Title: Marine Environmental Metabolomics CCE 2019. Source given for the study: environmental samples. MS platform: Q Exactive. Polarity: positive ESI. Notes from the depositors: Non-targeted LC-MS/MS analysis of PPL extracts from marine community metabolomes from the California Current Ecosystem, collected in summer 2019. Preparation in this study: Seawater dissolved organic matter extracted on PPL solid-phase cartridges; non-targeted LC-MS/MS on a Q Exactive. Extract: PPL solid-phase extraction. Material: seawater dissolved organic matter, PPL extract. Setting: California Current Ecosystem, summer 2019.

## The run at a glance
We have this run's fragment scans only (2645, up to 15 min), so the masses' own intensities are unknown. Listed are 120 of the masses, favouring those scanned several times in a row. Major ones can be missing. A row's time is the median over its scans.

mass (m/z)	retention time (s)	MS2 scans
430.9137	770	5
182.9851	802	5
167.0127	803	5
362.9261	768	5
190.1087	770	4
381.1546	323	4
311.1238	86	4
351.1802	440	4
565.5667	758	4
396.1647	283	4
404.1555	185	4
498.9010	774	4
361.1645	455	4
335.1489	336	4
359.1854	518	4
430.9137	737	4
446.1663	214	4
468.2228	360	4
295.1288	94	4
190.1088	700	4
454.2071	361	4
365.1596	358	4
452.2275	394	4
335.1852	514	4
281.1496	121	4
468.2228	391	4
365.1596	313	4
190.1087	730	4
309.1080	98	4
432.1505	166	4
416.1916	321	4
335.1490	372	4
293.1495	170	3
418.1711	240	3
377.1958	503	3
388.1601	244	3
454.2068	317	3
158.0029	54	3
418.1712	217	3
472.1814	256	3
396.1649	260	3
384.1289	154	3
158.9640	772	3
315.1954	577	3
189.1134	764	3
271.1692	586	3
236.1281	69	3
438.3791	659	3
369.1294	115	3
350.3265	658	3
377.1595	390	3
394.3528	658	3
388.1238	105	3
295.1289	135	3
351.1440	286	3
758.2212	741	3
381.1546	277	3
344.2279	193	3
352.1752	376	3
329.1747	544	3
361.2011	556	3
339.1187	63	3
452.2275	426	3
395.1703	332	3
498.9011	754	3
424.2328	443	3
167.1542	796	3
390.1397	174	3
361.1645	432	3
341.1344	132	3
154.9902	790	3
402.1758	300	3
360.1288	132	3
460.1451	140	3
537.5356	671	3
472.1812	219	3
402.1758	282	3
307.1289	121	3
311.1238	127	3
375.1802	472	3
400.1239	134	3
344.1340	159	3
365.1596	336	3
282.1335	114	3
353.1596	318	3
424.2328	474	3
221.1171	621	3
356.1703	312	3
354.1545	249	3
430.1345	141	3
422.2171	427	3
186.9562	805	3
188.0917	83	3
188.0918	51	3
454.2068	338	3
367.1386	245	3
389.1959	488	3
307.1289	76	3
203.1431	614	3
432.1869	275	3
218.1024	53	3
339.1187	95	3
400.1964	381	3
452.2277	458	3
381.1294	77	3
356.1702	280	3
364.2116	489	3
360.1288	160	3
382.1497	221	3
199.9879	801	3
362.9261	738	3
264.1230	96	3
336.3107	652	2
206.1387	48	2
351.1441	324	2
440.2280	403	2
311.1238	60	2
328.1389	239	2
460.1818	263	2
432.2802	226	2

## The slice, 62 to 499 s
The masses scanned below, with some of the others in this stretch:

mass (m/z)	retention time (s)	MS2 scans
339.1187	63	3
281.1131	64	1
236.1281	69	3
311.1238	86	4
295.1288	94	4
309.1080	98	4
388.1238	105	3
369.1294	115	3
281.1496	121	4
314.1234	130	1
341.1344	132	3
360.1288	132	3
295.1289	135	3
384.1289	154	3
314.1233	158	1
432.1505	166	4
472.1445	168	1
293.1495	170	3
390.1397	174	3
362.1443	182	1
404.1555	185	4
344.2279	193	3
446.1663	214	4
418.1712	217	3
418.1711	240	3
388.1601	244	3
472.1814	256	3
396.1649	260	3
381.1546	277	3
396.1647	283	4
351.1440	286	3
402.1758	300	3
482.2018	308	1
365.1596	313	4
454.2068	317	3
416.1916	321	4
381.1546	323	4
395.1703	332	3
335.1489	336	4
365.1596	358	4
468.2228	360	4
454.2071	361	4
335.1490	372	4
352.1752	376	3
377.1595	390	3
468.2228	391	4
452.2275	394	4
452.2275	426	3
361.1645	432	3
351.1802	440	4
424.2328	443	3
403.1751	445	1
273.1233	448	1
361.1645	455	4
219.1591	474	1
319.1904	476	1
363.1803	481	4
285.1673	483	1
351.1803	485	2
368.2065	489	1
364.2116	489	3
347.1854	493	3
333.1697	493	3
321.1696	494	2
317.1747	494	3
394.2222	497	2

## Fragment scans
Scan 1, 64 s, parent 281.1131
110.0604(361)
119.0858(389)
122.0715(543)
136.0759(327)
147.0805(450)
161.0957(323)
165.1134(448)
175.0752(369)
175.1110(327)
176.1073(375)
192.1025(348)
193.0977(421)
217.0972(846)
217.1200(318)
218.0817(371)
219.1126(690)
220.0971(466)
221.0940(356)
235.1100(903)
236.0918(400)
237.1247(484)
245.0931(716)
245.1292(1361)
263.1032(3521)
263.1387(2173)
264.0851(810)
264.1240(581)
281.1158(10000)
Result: Composition C13H17N2O5+; not identified further. This scan alone may not settle the call. Estimated probability 0.94.
Assigned peaks:
- 110.0604 C6H8NO+
- 119.0858 C9H11+
- 136.0759 C8H10NO+
- 147.0805 C10H11O+
- 161.0957 C11H13O+
- 175.0752 C11H11O2+
- 176.1073 C11H14NO+
- 192.1025 C11H14NO2+ (C2H3NO3 lost)
- 193.0977 C10H13N2O2+ (C3H4O3 lost)
- 217.0972 C12H13N2O2+ (CH2O2 + H2O lost)
- 218.0817 C12H12NO3+ (CH5NO2 lost)
- 220.0971 C12H14NO3+ (CH3NO2 lost)
- 236.0918 C12H14NO4+ (CH3NO lost)
- 237.1247 C12H17N2O3+ (CO2 lost)
- 245.0931 C13H13N2O3+ (2 H2O lost)
- 263.1032 C13H15N2O4+ (H2O lost)
- 281.1158 C13H17N2O5+ (precursor)

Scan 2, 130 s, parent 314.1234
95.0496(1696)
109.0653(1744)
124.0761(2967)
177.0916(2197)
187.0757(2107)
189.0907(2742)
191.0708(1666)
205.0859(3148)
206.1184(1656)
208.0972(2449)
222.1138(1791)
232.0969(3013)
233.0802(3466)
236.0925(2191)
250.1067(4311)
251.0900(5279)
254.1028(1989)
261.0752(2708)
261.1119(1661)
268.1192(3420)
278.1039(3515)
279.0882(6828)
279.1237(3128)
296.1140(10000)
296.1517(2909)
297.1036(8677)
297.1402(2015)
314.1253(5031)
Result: Ion C14H20NO7+, likely [M+H]+ of C14H19NO7; structure open. Estimated probability 0.83.
Assigned peaks:
- 95.0496 C6H7O+
- 109.0653 C7H9O+
- 124.0761 C7H10NO+
- 177.0916 C11H13O2+
- 187.0757 C12H11O2+
- 189.0907 C12H13O2+
- 191.0708 C11H11O3+
- 205.0859 C12H13O3+
- 206.1184 C12H16NO2+
- 208.0972 C11H14NO3+
- 222.1138 C12H16NO3+ (C2H4O4 lost)
- 232.0969 C13H14NO3+
- 236.0925 C12H14NO4+ (C2H6O3 lost)
- 254.1028 C12H16NO5+ (C2H4O2 lost)
- 268.1192 C13H18NO5+ (CH2O2 lost)
- 278.1039 C14H16NO5+ (2 H2O lost)
- 279.0882 C14H15O6+ (H2O + NH3 lost)
- 296.1140 C14H18NO6+ (H2O lost)
- 314.1253 C14H20NO7+ (precursor)

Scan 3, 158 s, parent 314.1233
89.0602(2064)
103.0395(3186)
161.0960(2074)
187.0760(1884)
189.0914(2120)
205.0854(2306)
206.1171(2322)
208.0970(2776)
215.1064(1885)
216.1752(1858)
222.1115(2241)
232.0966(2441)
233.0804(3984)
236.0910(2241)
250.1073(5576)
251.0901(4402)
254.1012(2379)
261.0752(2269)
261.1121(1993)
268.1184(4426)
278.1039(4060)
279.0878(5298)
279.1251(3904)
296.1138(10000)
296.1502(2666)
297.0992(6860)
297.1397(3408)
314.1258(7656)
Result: Ion C14H20NO7+, likely [M+H]+ of C14H19NO7; structure open. Estimated probability 0.85.
Assigned peaks:
- 89.0602 C4H9O2+
- 103.0395 C4H7O3+
- 161.0960 C11H13O+
- 187.0760 C12H11O2+
- 189.0914 C12H13O2+
- 208.0970 C11H14NO3+
- 250.1073 C13H16NO4+ (CH2O2 + H2O lost)
- 268.1184 C13H18NO5+ (CH2O2 lost)
- 278.1039 C14H16NO5+ (2 H2O lost)
- 279.0878 C14H15O6+ (H2O + NH3 lost)
- 296.1138 C14H18NO6+ (H2O lost)
- 314.1258 C14H20NO7+ (precursor)

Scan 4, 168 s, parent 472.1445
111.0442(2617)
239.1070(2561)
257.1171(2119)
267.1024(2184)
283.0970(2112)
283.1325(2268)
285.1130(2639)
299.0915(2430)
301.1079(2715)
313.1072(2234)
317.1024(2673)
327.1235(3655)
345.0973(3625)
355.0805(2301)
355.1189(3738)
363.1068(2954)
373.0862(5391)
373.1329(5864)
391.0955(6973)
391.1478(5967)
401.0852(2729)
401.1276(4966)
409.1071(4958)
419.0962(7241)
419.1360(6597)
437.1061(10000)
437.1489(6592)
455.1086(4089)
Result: Ion C20H26NO12+, likely [M+NH4]+ of C20H22O12; structure open.

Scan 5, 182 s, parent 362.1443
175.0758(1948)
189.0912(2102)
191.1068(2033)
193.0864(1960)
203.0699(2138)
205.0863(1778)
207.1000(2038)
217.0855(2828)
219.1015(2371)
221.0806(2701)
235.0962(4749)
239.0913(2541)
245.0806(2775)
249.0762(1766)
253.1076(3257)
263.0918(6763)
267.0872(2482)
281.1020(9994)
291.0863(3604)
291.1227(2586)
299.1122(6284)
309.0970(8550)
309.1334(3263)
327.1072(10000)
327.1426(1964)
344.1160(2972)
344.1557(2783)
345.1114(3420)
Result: Ion C15H24NO9+, likely [M+NH4]+ of C15H20O9; structure open. Estimated probability 0.97.
Assigned peaks:
- 175.0758 C11H11O2+
- 189.0912 C12H13O2+
- 191.1068 C12H15O2+
- 193.0864 C11H13O3+
- 205.0863 C12H13O3+
- 219.1015 C13H15O3+
- 239.0913 C12H15O5+
- 249.0762 C13H13O5+
- 253.1076 C13H17O5+
- 263.0918 C14H15O5+
- 267.0872 C13H15O6+
- 281.1020 C14H17O6+
- 291.0863 C15H15O6+
- 309.0970 C15H17O7+ (2 H2O + NH3 lost)

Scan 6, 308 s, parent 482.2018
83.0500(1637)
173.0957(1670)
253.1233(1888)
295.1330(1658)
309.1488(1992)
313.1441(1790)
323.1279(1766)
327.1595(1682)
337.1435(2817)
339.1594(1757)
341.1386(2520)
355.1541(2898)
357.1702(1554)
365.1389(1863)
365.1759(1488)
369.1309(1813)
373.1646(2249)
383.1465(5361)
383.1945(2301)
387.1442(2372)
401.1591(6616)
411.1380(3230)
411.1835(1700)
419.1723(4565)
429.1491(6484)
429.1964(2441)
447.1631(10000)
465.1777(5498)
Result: Composition C23H32NO10+; not identified further. Estimated probability 0.99.
Assigned peaks:
- 83.0500 C5H7O+
- 253.1233 C17H17O2+
- 309.1488 C20H21O3+
- 313.1441 C19H21O4+
- 323.1279 C20H19O4+
- 327.1595 C20H23O4+
- 337.1435 C21H21O4+
- 339.1594 C21H23O4+
- 341.1386 C20H21O5+
- 355.1541 C21H23O5+
- 357.1702 C21H25O5+
- 365.1389 C22H21O5+
- 373.1646 C21H25O6+
- 383.1945 C19H29NO7+•
- 387.1442 C21H23O7+
- 419.1723 C22H27O8+ (CH5NO2 lost)
- 465.1777 C23H29O10+ (NH3 lost)

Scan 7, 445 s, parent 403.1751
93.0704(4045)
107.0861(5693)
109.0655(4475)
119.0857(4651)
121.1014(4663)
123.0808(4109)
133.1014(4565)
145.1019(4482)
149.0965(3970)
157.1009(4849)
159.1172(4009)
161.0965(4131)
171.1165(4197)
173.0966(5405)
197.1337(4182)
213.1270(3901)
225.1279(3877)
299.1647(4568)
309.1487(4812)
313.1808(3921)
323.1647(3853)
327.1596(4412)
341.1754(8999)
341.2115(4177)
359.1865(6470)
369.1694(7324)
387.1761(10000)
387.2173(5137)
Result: Likely metal adduct ion. Estimated probability 0.54.

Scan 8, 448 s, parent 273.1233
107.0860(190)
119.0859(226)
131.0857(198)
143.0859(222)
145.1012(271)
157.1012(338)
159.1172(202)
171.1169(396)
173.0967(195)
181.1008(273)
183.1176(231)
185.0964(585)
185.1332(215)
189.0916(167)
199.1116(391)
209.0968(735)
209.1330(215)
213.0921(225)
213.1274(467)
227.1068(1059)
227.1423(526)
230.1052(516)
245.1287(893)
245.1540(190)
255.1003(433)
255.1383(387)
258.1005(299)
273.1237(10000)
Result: Ion formula probably C15H17N2O3+. The call may need more than this one scan. Estimated probability 0.68.
Assigned peaks:
- 107.0860 C8H11+
- 119.0859 C9H11+
- 131.0857 C10H11+
- 143.0859 C11H11+
- 159.1172 C12H15+
- 171.1169 C13H15+
- 183.1176 C14H15+ (CH2N2O3 lost)
- 185.0964 C13H13O+ (C2H4N2O2 lost)
- 185.1332 C14H17+ (CN2O3 lost)
- 189.0916 C12H13O2+ (C3H4N2O lost)
- 199.1116 C14H15O+ (CH2N2O2 lost)
- 213.0921 C14H13O2+ (CH4N2O lost)
- 230.1052 C13H14N2O2+•
- 245.1287 C14H17N2O2+ (CO lost)
- 258.1005 C14H14N2O3+•
- 273.1237 C15H17N2O3+ (precursor)

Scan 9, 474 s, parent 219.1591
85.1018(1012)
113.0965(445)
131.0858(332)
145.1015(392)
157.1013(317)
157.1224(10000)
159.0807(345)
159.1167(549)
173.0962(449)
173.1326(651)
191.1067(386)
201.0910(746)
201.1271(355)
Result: [M+H]+ of C11H22O4, probably 2-(2-hydroxyethoxy)ethyl heptanoate, CCCCCCC(=O)OCCOCCO. Estimated probability 0.71. Class: Fatty Acyls.
Chance of each structure for C11H22O4 [M+H]+:
- 0.71 2-(2-hydroxyethoxy)ethyl heptanoate, CCCCCCC(=O)OCCOCCO
- 0.29 something else
Assigned peaks:
- 85.1018 C6H13+
- 113.0965 C7H13O+
- 157.1224 C9H17O2+ (C2H6O2 lost)

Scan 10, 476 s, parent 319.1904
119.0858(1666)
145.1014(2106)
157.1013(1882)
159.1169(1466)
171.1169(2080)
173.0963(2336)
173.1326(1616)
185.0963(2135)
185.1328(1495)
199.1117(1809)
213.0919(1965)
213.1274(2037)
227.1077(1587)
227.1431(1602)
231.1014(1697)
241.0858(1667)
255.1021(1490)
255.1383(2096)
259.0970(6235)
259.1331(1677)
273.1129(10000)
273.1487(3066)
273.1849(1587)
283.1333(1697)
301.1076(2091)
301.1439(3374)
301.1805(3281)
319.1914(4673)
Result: Ion formula probably C19H27O4+. Estimated probability 0.84.
Assigned peaks:
- 119.0858 C9H11+
- 159.1169 C12H15+
- 171.1169 C13H15+
- 173.1326 C13H17+
- 185.0963 C13H13O+
- 185.1328 C14H17+
- 199.1117 C14H15O+
- 213.1274 C15H17O+
- 227.1431 C16H19O+ (C3H8O3 lost)
- 255.1383 C17H19O2+
- 259.1331 C16H19O3+ (C3H8O lost)
- 273.1487 C17H21O3+ (C2H6O lost)
- 273.1849 C18H25O2+ (CH2O2 lost)
- 301.1805 C19H25O3+ (H2O lost)
- 319.1914 C19H27O4+ (precursor)

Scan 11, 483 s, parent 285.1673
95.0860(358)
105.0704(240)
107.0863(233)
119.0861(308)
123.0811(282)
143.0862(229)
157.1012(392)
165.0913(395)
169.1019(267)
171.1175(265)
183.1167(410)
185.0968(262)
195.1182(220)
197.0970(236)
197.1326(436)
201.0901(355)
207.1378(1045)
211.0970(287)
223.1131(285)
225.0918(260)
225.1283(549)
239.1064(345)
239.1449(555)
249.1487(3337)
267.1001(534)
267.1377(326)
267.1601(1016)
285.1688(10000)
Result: Fragments with one fitting formula: 171.1175 C13H15+, 169.1019 C13H13+, 143.0862 C11H11+, 119.0861 C9H11+, 107.0863 C8H11+, 105.0704 C8H9+, 95.0860 C7H11+. Formula: undetermined. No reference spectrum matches.

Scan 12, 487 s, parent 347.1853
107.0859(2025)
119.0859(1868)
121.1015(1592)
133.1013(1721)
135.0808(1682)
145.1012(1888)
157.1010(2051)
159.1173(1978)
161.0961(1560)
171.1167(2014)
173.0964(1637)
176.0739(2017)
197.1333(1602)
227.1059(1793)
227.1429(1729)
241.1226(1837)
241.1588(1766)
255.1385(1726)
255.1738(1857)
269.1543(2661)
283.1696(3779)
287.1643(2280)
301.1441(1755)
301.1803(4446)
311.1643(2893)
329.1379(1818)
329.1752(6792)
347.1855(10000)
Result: Composition C20H27O5+; not identified further. Estimated probability 1.00.
Assigned peaks:
- 107.0859 C8H11+
- 119.0859 C9H11+
- 121.1015 C9H13+
- 135.0808 C9H11O+
- 159.1173 C12H15+
- 161.0961 C11H13O+
- 171.1167 C13H15+
- 197.1333 C15H17+
- 227.1429 C16H19O+
- 241.1226 C16H17O2+
- 241.1588 C17H21O+
- 255.1385 C17H19O2+ (C3H8O3 lost)
- 269.1543 C18H21O2+ (C2H6O3 lost)
- 283.1696 C19H23O2+ (CH2O2 + H2O lost)
- 287.1643 C18H23O3+ (C2H4O2 lost)
- 301.1441 C18H21O4+ (C2H6O lost)
- 301.1803 C19H25O3+ (CH2O2 lost)
- 311.1643 C20H23O3+ (2 H2O lost)
- 329.1752 C20H25O4+ (H2O lost)
- 347.1855 C20H27O5+ (precursor)

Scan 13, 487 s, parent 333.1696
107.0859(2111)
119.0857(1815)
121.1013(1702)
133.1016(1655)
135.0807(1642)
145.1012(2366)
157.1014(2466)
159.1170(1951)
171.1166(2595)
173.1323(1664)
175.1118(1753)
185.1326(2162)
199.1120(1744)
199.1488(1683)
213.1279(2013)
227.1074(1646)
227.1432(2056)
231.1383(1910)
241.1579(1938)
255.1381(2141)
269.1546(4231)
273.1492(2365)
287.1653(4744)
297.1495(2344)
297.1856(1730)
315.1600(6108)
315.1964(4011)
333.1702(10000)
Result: Composition C19H25O5+; not identified further. Estimated probability 1.00.
Assigned peaks:
- 107.0859 C8H11+
- 119.0857 C9H11+
- 121.1013 C9H13+
- 135.0807 C9H11O+
- 159.1170 C12H15+
- 171.1166 C13H15+
- 173.1323 C13H17+
- 175.1118 C12H15O+
- 185.1326 C14H17+
- 199.1120 C14H15O+
- 199.1488 C15H19+
- 213.1279 C15H17O+
- 227.1074 C15H15O2+
- 227.1432 C16H19O+
- 231.1383 C15H19O2+
- 255.1381 C17H19O2+ (C2H6O3 lost)
- 269.1546 C18H21O2+ (CH2O2 + H2O lost)
- 273.1492 C17H21O3+ (C2H4O2 lost)
- 287.1653 C18H23O3+ (CH2O2 lost)
- 297.1495 C19H21O3+ (2 H2O lost)
- 315.1600 C19H23O4+ (H2O lost)
- 333.1702 C19H25O5+ (precursor)

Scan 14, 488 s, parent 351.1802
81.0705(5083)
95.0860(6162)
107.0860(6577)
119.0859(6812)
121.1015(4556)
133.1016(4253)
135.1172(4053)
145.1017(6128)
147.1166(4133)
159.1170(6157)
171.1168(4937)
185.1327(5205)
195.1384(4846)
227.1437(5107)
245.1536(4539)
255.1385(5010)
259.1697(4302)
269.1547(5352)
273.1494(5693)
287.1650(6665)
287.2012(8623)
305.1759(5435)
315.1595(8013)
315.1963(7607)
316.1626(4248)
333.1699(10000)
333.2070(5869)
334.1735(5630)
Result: Composition C19H27O6+; not identified further. Estimated probability 0.99.
Assigned peaks:
- 81.0705 C6H9+
- 95.0860 C7H11+
- 107.0860 C8H11+
- 119.0859 C9H11+
- 121.1015 C9H13+
- 135.1172 C10H15+
- 147.1166 C11H15+
- 159.1170 C12H15+
- 171.1168 C13H15+
- 185.1327 C14H17+
- 195.1384 C12H19O2+
- 227.1437 C16H19O+
- 245.1536 C16H21O2+
- 255.1385 C17H19O2+
- 259.1697 C17H23O2+ (C2H4O4 lost)
- 269.1547 C18H21O2+
- 273.1494 C17H21O3+ (C2H6O3 lost)
- 287.1650 C18H23O3+ (CH2O2 + H2O lost)
- 305.1759 C18H25O4+ (CH2O2 lost)
- 315.1595 C19H23O4+ (2 H2O lost)
- 333.1699 C19H25O5+ (H2O lost)

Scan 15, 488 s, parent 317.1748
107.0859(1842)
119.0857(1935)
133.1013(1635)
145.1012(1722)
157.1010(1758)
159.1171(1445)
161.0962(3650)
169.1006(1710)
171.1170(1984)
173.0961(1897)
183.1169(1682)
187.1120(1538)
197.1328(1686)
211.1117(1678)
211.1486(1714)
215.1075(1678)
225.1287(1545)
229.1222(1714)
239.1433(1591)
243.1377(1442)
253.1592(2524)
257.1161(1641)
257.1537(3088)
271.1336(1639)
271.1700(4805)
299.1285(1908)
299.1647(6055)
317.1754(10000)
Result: Composition C19H25O4+; not identified further. Estimated probability 1.00.
Assigned peaks:
- 107.0859 C8H11+
- 119.0857 C9H11+
- 159.1171 C12H15+
- 161.0962 C11H13O+
- 171.1170 C13H15+
- 183.1169 C14H15+
- 187.1120 C13H15O+
- 197.1328 C15H17+
- 211.1117 C15H15O+
- 211.1486 C16H19+
- 215.1075 C14H15O2+
- 225.1287 C16H17O+ (C3H8O3 lost)
- 229.1222 C15H17O2+ (C4H8O2 lost)
- 239.1433 C17H19O+ (C2H6O3 lost)
- 253.1592 C18H21O+ (CH2O2 + H2O lost)
- 257.1537 C17H21O2+ (C2H4O2 lost)
- 271.1336 C17H19O3+ (C2H6O lost)
- 271.1700 C18H23O2+ (CH2O2 lost)
- 299.1647 C19H23O3+ (H2O lost)
- 317.1754 C19H25O4+ (precursor)

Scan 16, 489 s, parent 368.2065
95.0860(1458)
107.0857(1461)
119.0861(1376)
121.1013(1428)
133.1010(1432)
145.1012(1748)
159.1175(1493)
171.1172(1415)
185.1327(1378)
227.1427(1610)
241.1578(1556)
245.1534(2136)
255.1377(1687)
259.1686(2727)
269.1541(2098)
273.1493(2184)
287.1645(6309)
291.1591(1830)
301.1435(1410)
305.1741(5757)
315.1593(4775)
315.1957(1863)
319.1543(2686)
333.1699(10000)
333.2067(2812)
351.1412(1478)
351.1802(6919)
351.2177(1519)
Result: Ion C19H30NO6+, likely [M+NH4]+ of C19H26O6; structure open. Estimated probability 0.97.
Assigned peaks:
- 95.0860 C7H11+
- 107.0857 C8H11+
- 119.0861 C9H11+
- 121.1013 C9H13+
- 159.1175 C12H15+
- 171.1172 C13H15+
- 185.1327 C14H17+
- 269.1541 C18H21O2+
- 273.1493 C17H21O3+
- 287.1645 C18H23O3+
- 291.1591 C17H23O4+ (C2H7NO2 lost)
- 301.1435 C18H21O4+
- 315.1593 C19H23O4+ (2 H2O + NH3 lost)
- 319.1543 C18H23O5+
- 333.1699 C19H25O5+ (H2O + NH3 lost)
- 351.1802 C19H27O6+ (NH3 lost)

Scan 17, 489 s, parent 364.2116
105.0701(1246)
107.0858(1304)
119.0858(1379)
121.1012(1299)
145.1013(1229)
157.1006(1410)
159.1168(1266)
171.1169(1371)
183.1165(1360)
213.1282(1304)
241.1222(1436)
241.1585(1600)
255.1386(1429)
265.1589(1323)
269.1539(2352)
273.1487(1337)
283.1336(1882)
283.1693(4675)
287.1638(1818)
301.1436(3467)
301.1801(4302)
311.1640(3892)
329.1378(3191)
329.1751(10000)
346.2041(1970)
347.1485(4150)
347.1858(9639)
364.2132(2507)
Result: Ion C20H30NO5+, likely [M+NH4]+ of C20H26O5; structure open. Estimated probability 0.98.
Assigned peaks:
- 105.0701 C8H9+
- 107.0858 C8H11+
- 119.0858 C9H11+
- 121.1012 C9H13+
- 159.1168 C12H15+
- 171.1169 C13H15+
- 183.1165 C14H15+
- 213.1282 C15H17O+
- 255.1386 C17H19O2+
- 265.1589 C19H21O+
- 269.1539 C18H21O2+
- 273.1487 C17H21O3+ (C3H9NO2 lost)
- 283.1336 C18H19O3+
- 283.1693 C19H23O2+
- 301.1436 C18H21O4+
- 301.1801 C19H25O3+ (CH5NO2 lost)
- 329.1751 C20H25O4+ (H2O + NH3 lost)
- 347.1858 C20H27O5+ (NH3 lost)
- 364.2132 C20H30NO5+ (precursor)

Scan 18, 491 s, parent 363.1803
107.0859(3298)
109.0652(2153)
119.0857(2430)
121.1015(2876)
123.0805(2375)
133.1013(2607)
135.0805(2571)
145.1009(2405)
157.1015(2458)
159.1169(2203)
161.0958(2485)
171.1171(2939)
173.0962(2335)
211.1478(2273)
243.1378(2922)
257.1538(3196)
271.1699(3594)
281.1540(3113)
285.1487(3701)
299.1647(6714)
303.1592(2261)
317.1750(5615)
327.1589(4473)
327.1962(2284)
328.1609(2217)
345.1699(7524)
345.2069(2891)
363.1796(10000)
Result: Composition C20H27O6+; not identified further. Estimated probability 1.00.
Assigned peaks:
- 107.0859 C8H11+
- 109.0652 C7H9O+
- 119.0857 C9H11+
- 121.1015 C9H13+
- 123.0805 C8H11O+
- 135.0805 C9H11O+
- 159.1169 C12H15+
- 161.0958 C11H13O+
- 171.1171 C13H15+
- 257.1538 C17H21O2+
- 271.1699 C18H23O2+ (C2H4O4 lost)
- 281.1540 C19H21O2+
- 285.1487 C18H21O3+ (C2H6O3 lost)
- 299.1647 C19H23O3+ (CH2O2 + H2O lost)
- 303.1592 C18H23O4+ (C2H4O2 lost)
- 317.1750 C19H25O4+ (CH2O2 lost)
- 345.1699 C20H25O5+ (H2O lost)
- 363.1796 C20H27O6+ (precursor)

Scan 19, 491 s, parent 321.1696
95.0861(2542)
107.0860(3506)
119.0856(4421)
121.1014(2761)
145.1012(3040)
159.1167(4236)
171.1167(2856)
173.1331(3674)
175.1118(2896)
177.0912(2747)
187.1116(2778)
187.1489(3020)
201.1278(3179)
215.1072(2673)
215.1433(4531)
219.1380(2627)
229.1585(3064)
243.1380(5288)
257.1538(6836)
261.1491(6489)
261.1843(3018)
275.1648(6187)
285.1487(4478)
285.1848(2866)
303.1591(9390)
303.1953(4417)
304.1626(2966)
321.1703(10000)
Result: Ion C18H25O5+, likely [M+H]+ of C18H24O5; structure open. Estimated probability 0.88.
Assigned peaks:
- 95.0861 C7H11+
- 107.0860 C8H11+
- 119.0856 C9H11+
- 121.1014 C9H13+
- 159.1167 C12H15+
- 171.1167 C13H15+
- 173.1331 C13H17+
- 175.1118 C12H15O+
- 177.0912 C11H13O2+
- 187.1116 C13H15O+
- 187.1489 C14H19+
- 201.1278 C14H17O+
- 215.1072 C14H15O2+
- 215.1433 C15H19O+
- 219.1380 C14H19O2+
- 229.1585 C16H21O+ (C2H4O4 lost)
- 243.1380 C16H19O2+ (C2H6O3 lost)
- 257.1538 C17H21O2+ (CH2O2 + H2O lost)
- 261.1491 C16H21O3+ (C2H4O2 lost)
- 275.1648 C17H23O3+ (CH2O2 lost)
- 285.1487 C18H21O3+ (2 H2O lost)
- 303.1591 C18H23O4+ (H2O lost)
- 321.1703 C18H25O5+ (precursor)

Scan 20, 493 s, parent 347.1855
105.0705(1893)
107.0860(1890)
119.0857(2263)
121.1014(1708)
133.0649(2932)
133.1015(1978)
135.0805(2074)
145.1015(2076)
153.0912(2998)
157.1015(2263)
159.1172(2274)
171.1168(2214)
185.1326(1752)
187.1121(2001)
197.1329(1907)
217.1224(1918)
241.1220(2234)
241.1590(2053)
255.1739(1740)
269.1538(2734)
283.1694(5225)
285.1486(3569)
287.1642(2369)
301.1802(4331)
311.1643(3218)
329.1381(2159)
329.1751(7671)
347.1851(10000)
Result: Composition C20H27O5+; not identified further. Estimated probability 1.00.
Assigned peaks:
- 105.0705 C8H9+
- 107.0860 C8H11+
- 119.0857 C9H11+
- 121.1014 C9H13+
- 133.0649 C9H9O+
- 135.0805 C9H11O+
- 153.0912 C9H13O2+
- 159.1172 C12H15+
- 171.1168 C13H15+
- 185.1326 C14H17+
- 187.1121 C13H15O+
- 197.1329 C15H17+
- 217.1224 C14H17O2+
- 241.1590 C17H21O+
- 269.1538 C18H21O2+ (C2H6O3 lost)
- 283.1694 C19H23O2+ (CH2O2 + H2O lost)
- 285.1486 C18H21O3+ (C2H6O2 lost)
- 287.1642 C18H23O3+ (C2H4O2 lost)
- 301.1802 C19H25O3+ (CH2O2 lost)
- 311.1643 C20H23O3+ (2 H2O lost)
- 329.1751 C20H25O4+ (H2O lost)
- 347.1851 C20H27O5+ (precursor)

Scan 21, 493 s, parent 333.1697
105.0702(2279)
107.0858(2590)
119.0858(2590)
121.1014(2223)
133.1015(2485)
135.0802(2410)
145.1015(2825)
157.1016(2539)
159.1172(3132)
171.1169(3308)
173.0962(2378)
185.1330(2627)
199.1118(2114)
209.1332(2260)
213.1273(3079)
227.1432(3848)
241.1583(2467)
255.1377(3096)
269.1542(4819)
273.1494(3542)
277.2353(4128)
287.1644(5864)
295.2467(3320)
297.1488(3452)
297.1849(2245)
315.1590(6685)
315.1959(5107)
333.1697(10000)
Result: Composition C19H25O5+; not identified further. Estimated probability 1.00.
Assigned peaks:
- 105.0702 C8H9+
- 107.0858 C8H11+
- 119.0858 C9H11+
- 121.1014 C9H13+
- 135.0802 C9H11O+
- 159.1172 C12H15+
- 171.1169 C13H15+
- 185.1330 C14H17+
- 199.1118 C14H15O+
- 209.1332 C16H17+
- 213.1273 C15H17O+
- 227.1432 C16H19O+
- 269.1542 C18H21O2+ (CH2O2 + H2O lost)
- 273.1494 C17H21O3+ (C2H4O2 lost)
- 287.1644 C18H23O3+ (CH2O2 lost)
- 297.1488 C19H21O3+ (2 H2O lost)
- 315.1590 C19H23O4+ (H2O lost)
- 333.1697 C19H25O5+ (precursor)

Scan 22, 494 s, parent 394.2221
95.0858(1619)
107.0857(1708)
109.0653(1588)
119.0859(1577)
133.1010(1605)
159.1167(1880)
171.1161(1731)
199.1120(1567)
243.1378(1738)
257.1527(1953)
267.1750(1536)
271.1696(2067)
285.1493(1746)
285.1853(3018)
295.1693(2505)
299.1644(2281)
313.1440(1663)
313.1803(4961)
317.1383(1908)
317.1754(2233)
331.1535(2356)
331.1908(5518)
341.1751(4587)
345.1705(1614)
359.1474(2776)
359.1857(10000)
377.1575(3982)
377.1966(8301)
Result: Ion C21H32NO6+, likely [M+NH4]+ of C21H28O6; structure open. Estimated probability 0.98.
Assigned peaks:
- 95.0858 C7H11+
- 107.0857 C8H11+
- 109.0653 C7H9O+
- 119.0859 C9H11+
- 159.1167 C12H15+
- 199.1120 C14H15O+
- 243.1378 C16H19O2+
- 267.1750 C19H23O+
- 271.1696 C18H23O2+
- 285.1493 C18H21O3+
- 285.1853 C19H25O2+
- 295.1693 C20H23O2+
- 299.1644 C19H23O3+
- 313.1440 C19H21O4+
- 313.1803 C20H25O3+
- 317.1383 C18H21O5+
- 317.1754 C19H25O4+ (C2H7NO2 lost)
- 331.1908 C20H27O4+ (CH5NO2 lost)
- 341.1751 C21H25O4+ (2 H2O + NH3 lost)
- 345.1705 C20H25O5+
- 359.1857 C21H27O5+ (H2O + NH3 lost)
- 377.1966 C21H29O6+ (NH3 lost)

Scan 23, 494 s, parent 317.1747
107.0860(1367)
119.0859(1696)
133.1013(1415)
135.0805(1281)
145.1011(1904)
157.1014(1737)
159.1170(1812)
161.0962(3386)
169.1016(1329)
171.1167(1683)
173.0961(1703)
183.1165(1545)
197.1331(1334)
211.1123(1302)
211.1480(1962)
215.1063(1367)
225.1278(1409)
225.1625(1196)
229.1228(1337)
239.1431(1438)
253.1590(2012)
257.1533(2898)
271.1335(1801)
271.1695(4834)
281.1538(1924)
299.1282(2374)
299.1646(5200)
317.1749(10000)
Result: Composition C19H25O4+; not identified further. Estimated probability 1.00.
Assigned peaks:
- 107.0860 C8H11+
- 119.0859 C9H11+
- 135.0805 C9H11O+
- 159.1170 C12H15+
- 161.0962 C11H13O+
- 169.1016 C13H13+
- 171.1167 C13H15+
- 183.1165 C14H15+
- 197.1331 C15H17+
- 211.1123 C15H15O+
- 211.1480 C16H19+
- 225.1278 C16H17O+ (C3H8O3 lost)
- 229.1228 C15H17O2+ (C4H8O2 lost)
- 239.1431 C17H19O+ (C2H6O3 lost)
- 253.1590 C18H21O+ (CH2O2 + H2O lost)
- 271.1335 C17H19O3+ (C2H6O lost)
- 271.1695 C18H23O2+ (CH2O2 lost)
- 281.1538 C19H21O2+ (2 H2O lost)
- 299.1646 C19H23O3+ (H2O lost)
- 317.1749 C19H25O4+ (precursor)

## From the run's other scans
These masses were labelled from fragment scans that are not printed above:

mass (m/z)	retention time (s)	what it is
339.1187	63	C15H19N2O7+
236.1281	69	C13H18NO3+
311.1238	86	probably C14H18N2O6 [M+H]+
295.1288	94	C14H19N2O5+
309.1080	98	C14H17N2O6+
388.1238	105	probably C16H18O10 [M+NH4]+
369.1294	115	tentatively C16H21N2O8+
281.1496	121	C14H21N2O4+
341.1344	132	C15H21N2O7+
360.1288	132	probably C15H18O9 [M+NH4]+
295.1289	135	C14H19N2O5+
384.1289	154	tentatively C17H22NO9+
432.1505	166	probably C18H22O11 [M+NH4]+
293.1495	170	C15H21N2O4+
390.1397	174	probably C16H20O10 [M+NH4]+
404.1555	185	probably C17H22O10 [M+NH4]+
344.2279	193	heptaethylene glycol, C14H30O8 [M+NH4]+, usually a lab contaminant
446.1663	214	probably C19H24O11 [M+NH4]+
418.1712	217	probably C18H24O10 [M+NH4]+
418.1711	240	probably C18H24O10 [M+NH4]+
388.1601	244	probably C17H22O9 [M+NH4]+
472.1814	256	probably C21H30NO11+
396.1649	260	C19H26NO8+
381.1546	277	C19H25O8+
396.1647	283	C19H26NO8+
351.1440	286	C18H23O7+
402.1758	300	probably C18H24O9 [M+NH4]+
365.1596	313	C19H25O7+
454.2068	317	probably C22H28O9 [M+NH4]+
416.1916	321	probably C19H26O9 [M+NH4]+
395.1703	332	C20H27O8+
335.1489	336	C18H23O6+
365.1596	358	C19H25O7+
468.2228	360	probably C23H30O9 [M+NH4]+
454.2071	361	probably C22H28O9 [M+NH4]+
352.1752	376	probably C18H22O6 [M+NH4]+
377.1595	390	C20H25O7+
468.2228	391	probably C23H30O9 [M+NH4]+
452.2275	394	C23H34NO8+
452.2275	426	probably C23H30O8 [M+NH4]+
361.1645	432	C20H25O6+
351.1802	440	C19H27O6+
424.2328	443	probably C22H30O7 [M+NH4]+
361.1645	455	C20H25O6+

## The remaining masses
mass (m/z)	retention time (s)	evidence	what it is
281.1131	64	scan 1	probably C13H17N2O5+
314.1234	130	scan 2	probably C14H19NO7 [M+H]+
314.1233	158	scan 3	probably C14H19NO7 [M+H]+
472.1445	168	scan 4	probably C20H22O12 [M+NH4]+
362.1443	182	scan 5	probably C15H20O9 [M+NH4]+
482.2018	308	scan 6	C23H32NO10+
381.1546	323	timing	probably [M+H-H2O]+ of the molecule that gives 416.1916 (C19H26O9)
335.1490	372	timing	probably [M+H]+ of the molecule that gives 352.1752 (C18H22O6)
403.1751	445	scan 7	probably a metal adduct ion
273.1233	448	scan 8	tentatively C15H17N2O3+
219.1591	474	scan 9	likely 2-(2-hydroxyethoxy)ethyl heptanoate, C11H22O4 [M+H]+, usually a lab contaminant
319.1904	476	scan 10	tentatively C19H27O4+
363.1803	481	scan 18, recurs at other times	C20H27O6+ (perhaps background, or a peak's tail)
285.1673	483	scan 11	unlabelled
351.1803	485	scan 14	C19H27O6+
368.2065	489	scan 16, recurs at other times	probably C19H26O6 [M+NH4]+ (perhaps background, or a peak's tail)
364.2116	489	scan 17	probably C20H26O5 [M+NH4]+
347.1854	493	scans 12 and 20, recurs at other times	C20H27O5+ (perhaps background, or a peak's tail)
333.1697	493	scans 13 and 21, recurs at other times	C19H25O5+ (perhaps background, or a peak's tail)
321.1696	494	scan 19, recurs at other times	probably C18H24O5 [M+H]+ (perhaps background, or a peak's tail)
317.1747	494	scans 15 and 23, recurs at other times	C19H25O4+ (perhaps background, or a peak's tail)
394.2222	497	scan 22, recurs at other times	probably C21H28O6 [M+NH4]+ (perhaps background, or a peak's tail)

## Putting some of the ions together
- At 321 s, 2 masses probably come from one molecule, C19H26O9: 416.1916 [M+NH4]+ and 381.1546 [M+H-H2O]+.
- At 376 s, 2 masses probably come from one molecule, C18H22O6: 352.1752 [M+NH4]+ and 335.1490 [M+H]+.